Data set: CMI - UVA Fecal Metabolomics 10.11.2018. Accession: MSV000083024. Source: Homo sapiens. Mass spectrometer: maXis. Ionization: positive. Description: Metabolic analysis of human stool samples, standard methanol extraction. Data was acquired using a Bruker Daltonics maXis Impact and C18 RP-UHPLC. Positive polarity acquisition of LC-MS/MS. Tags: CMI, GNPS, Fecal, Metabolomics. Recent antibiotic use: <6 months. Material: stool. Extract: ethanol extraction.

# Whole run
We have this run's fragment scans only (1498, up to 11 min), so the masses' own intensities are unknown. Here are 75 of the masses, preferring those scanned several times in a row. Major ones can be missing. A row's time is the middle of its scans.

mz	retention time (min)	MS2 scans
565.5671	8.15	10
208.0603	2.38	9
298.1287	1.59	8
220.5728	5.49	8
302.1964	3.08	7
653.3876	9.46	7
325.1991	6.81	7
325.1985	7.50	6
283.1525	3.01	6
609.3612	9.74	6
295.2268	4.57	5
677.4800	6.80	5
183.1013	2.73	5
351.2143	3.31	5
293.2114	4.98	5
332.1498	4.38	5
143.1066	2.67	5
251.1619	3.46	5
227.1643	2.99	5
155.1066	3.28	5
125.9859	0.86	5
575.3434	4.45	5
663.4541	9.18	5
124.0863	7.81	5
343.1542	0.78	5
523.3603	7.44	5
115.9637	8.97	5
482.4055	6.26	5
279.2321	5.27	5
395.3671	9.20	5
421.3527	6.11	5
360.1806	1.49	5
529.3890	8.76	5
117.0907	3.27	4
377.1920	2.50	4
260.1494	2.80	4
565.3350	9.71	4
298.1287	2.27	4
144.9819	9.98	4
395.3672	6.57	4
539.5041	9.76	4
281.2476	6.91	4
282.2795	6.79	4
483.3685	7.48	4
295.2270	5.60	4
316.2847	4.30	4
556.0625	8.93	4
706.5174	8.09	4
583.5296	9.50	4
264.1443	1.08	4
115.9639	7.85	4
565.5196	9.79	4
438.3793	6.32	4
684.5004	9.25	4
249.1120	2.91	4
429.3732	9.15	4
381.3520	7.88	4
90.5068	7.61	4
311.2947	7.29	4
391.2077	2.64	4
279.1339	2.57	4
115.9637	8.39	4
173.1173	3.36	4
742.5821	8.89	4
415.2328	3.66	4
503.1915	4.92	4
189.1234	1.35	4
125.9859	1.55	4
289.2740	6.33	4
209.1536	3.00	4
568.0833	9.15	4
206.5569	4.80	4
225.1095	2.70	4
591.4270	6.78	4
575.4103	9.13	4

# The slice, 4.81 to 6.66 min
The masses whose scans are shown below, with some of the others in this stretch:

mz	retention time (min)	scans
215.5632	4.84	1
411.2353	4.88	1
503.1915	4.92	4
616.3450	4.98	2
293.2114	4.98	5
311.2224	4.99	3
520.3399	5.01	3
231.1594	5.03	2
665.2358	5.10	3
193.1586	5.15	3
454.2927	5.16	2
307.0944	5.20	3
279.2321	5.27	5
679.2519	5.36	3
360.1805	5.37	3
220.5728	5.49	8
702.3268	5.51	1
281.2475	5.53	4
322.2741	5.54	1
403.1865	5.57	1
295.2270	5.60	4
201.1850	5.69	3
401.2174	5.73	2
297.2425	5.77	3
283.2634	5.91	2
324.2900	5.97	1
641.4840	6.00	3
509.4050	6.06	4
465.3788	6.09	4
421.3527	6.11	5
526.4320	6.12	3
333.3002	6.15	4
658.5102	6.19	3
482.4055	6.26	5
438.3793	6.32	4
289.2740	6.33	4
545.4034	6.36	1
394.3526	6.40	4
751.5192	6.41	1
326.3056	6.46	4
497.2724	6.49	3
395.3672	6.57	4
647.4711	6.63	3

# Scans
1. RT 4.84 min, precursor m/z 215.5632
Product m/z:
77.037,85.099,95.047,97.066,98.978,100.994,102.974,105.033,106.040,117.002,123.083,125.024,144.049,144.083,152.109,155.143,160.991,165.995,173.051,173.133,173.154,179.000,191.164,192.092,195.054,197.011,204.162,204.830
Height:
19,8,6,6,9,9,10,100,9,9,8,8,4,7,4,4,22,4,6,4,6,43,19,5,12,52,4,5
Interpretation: Formula: undetermined. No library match.

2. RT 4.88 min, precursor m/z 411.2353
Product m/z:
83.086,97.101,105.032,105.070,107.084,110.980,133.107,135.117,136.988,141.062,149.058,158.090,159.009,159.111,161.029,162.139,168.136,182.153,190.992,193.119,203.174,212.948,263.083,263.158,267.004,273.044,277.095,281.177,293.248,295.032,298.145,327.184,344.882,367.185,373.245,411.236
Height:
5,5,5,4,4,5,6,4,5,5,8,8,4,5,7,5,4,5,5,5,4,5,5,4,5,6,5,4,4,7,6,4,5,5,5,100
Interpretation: Best ion formula, uncertain: C20H36NaO7+. Another ion of the same compound would help confirm this.

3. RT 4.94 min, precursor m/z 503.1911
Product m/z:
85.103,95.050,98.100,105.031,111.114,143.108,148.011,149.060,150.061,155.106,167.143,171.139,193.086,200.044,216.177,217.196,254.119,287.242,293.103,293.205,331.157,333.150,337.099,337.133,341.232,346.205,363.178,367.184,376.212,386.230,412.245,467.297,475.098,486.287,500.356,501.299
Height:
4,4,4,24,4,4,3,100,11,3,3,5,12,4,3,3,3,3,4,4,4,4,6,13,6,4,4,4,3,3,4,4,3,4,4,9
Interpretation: Best ion formula, uncertain: C26H31O10+. Confidence 0.57.
Peaks: 363.178: C20H27O6+ (C6H4O4 lost); 193.086: C11H13O3+; 149.060: C9H9O2+

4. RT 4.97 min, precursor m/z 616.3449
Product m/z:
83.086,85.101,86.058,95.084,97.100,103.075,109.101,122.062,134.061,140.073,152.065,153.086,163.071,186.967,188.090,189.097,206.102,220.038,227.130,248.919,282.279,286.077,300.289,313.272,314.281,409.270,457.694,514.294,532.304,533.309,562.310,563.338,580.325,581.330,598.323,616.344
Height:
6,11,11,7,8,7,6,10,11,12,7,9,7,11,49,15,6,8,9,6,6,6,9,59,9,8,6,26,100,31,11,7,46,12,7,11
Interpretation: Ion C27H55NO12P+, likely [M+H]+ of C27H54NO12P; structure open.

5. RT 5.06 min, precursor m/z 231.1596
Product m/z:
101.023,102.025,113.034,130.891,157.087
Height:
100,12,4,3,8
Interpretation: Ion C12H23O4+, likely [M+H]+ of C12H22O4; structure open. A better scan would help confirm this. Confidence 0.89.
Possible structures for C12H22O4 [M+H]+ (probability): Dibutyl succinate, CCCCOC(=O)CCC(=O)OCCCC (0.48); Diisobutyl succinate, CC(C)COC(=O)CCC(=O)OCC(C)C (0.08); 4-octoxy-4-oxobutanoic acid, CCCCCCCCOC(=O)CCC(=O)O (0.07); other (0.37)
Peaks: 101.023: C4H5O3+ (C8H18O lost)

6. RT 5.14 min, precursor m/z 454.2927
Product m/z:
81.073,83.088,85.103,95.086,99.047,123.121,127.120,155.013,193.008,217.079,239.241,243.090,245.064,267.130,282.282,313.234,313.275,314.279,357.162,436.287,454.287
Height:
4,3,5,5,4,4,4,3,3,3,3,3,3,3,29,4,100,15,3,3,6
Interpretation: Ion formula C21H45NO7P+; adduct and structure open. A better scan would help confirm this.

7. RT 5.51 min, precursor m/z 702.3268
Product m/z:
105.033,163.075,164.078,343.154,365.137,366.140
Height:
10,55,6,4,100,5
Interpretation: Tentatively Di(propylene glycol) dibenzoate, CC(COCC(C)OC(=O)c1ccccc1)OC(=O)c1ccccc1 or a related isomer (C20H22O5, [2M+NH4]+). Another ion of the same compound would help confirm this. Confidence 0.61.
Peaks: 365.137: C22H21O5+; 163.075: C10H11O2+; 105.033: C7H5O+

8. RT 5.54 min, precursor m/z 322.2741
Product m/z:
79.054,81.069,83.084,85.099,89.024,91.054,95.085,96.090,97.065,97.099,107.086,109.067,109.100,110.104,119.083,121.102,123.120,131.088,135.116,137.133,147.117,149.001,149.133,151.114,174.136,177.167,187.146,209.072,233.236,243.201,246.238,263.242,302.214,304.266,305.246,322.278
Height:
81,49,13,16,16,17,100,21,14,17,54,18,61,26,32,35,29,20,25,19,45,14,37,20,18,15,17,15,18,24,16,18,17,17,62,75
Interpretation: Losses from the precursor: NH3 to 305.246. Tentative formulas, best first: C20H36NO2+ 0.80. If right, neutral C20H35NO2, [M+H]+. Under C20H36NO2+: peaks explained: 305.246 C20H33O2+, 149.133 C11H17+, 147.117 C11H15+, 137.133 C10H17+, 135.116 C10H15+, 109.100 C8H13+, 107.086 C8H11+, 97.065 C6H9O+, 95.085 C7H11+, 91.054 C7H7+, 81.069 C6H9+, 79.054 C6H7+. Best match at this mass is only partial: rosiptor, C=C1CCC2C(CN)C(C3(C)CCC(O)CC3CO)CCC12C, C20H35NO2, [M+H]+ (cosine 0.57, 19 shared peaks).

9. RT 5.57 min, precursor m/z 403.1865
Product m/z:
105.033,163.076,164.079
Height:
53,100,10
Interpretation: Best ion formula, uncertain: C21H27N2O6+. Confidence 0.73.
Peaks: 163.076: C10H11O2+; 105.033: C7H5O+

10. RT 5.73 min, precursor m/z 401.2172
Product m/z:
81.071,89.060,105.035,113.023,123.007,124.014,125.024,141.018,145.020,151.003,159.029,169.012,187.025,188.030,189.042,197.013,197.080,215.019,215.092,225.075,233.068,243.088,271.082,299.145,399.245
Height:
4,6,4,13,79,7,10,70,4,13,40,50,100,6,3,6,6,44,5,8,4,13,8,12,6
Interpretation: Ion C20H33O8+, likely [M+H]+ of C20H32O8; structure open. Confidence 0.96. Class: Carboxylic acids and derivatives.
Peaks: 225.075: C11H13O5+ (C9H20O3 lost); 215.019: C8H7O7+ (C12H26O lost); 197.080: C10H13O4+; 169.012: C7H5O5+; 159.029: C6H7O5+; 141.018: C6H5O4+; 113.023: C5H5O3+; 89.060: C4H9O2+

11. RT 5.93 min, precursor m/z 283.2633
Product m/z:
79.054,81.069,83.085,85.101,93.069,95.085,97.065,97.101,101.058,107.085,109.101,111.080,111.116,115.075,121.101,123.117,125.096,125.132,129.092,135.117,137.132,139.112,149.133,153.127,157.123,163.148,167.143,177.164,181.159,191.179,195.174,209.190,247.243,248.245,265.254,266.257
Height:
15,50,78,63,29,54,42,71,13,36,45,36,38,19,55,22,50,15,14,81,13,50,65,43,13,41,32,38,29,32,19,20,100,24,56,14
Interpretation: Ion formula C18H35O2+; adduct and structure open. Confidence 1.00.
Peaks: 209.190: C14H25O+ (C4H10O lost); 195.174: C13H23O+ (C5H12O lost); 167.143: C11H19O+ (C7H16O lost); 157.123: C9H17O2+ (C9H18 lost); 153.127: C10H17O+ (C8H18O lost); 149.133: C11H17+; 139.112: C9H15O+ (C9H20O lost); 137.132: C10H17+ (C8H18O2 lost); 135.117: C10H15+; 129.092: C7H13O2+ (C11H22 lost); 125.132: C9H17+ (C9H18O2 lost); 125.096: C8H13O+ (C10H22O lost); 123.117: C9H15+ (C9H20O2 lost); 121.101: C9H13+; 115.075: C6H11O2+ (C12H24 lost); 111.116: C8H15+ (C10H20O2 lost); 111.080: C7H11O+ (C11H24O lost); 109.101: C8H13+ (C10H22O2 lost); 107.085: C8H11+; 97.101: C7H13+ (C11H22O2 lost); 97.065: C6H9O+ (C12H26O lost); 95.085: C7H11+ (C11H24O2 lost); 93.069: C7H9+; 85.101: C6H13+ (C12H22O2 lost); 83.085: C6H11+; 81.069: C6H9+; 79.054: C6H7+

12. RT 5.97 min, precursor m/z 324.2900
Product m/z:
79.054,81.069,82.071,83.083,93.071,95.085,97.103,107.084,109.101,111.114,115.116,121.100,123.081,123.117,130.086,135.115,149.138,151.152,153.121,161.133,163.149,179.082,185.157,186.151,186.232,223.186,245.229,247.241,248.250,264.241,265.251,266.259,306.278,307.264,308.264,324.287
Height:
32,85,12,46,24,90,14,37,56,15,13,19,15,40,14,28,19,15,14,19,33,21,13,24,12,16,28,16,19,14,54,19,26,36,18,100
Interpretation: Ion formula C20H38NO2+; adduct and structure open.

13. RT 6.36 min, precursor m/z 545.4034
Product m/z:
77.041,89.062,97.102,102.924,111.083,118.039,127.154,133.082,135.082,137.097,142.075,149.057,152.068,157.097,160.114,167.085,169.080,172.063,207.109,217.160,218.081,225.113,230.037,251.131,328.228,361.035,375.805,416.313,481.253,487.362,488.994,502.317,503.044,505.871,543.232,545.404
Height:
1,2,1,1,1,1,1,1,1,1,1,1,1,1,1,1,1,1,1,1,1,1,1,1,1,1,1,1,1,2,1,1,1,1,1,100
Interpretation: Best ion formula, uncertain: C28H58NaO8+. Another ion of the same compound would help confirm this.

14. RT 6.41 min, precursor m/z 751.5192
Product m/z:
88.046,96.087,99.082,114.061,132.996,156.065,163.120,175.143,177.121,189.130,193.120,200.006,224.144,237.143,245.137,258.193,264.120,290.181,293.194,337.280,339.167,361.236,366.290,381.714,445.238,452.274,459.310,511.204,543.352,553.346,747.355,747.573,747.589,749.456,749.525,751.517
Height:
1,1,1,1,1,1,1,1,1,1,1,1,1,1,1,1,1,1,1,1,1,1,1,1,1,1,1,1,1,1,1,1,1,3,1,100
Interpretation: Small ions: 156.065 C7H10NO3+. Formula: undetermined. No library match.

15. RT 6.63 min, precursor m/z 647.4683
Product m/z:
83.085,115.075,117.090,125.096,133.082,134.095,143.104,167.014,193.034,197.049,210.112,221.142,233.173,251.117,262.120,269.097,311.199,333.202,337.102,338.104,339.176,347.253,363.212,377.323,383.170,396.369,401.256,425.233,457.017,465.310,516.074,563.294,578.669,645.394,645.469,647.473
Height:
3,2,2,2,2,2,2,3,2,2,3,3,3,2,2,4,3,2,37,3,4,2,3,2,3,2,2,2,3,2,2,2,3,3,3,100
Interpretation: Small ions: 125.096 C8H13O+, 115.075 C6H11O2+, 83.085 C6H11+. Formula: undetermined. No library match.

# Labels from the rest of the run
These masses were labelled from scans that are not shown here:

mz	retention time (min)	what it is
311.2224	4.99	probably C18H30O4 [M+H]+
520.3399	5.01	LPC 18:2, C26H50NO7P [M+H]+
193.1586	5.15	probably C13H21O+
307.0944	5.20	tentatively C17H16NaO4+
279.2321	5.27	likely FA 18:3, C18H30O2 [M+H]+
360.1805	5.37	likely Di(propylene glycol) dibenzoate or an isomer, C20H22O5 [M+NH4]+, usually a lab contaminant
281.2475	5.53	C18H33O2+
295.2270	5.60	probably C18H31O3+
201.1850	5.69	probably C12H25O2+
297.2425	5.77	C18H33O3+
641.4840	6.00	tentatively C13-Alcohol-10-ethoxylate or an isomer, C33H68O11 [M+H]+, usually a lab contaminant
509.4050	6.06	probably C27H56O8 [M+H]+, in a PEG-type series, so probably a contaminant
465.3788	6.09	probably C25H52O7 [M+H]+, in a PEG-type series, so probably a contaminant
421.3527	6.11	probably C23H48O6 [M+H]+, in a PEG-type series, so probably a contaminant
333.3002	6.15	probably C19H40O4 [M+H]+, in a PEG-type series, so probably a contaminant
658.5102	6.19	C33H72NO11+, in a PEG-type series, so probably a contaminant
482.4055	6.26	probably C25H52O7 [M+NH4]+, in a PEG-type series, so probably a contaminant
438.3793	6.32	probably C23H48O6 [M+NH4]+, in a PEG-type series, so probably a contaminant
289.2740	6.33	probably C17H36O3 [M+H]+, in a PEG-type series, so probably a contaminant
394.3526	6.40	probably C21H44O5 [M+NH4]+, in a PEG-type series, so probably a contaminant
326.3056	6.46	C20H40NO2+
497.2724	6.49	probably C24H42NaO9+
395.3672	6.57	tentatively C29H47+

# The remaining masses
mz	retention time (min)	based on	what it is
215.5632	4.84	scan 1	unknown
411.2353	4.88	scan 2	tentatively C20H36NaO7+
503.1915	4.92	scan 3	tentatively C26H31O10+
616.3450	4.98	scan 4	probably C27H54NO12P [M+H]+
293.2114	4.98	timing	probably [M+H-H2O]+ of the molecule that gives 311.2224 (C18H30O4)
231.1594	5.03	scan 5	probably C12H22O4 [M+H]+
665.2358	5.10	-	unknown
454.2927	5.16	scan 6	probably C21H45NO7P+
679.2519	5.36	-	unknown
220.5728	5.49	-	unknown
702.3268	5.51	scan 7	tentatively Di(propylene glycol) dibenzoate or an isomer, C20H22O5 [2M+NH4]+, usually a lab contaminant
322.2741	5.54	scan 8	unknown
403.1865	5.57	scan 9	tentatively C21H27N2O6+
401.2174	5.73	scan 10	probably C20H32O8 [M+H]+
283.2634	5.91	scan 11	C18H35O2+
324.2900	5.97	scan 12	probably C20H38NO2+
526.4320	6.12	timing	probably [M+NH4]+ of the molecule that gives 509.4050 (C27H56O8), in a PEG-type series, so probably a contaminant
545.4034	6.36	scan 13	tentatively C28H58NaO8+
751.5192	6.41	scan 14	unknown
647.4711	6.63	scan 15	unknown

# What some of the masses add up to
- At 4.99 min, 2 masses probably come from one molecule, C18H30O4: 311.2224 [M+H]+ and 293.2114 [M+H-H2O]+.
- At 6.06 min, 2 masses probably come from one molecule, C27H56O8, in a PEG-type series, so probably a contaminant: 509.4050 [M+H]+ and 526.4320 [M+NH4]+.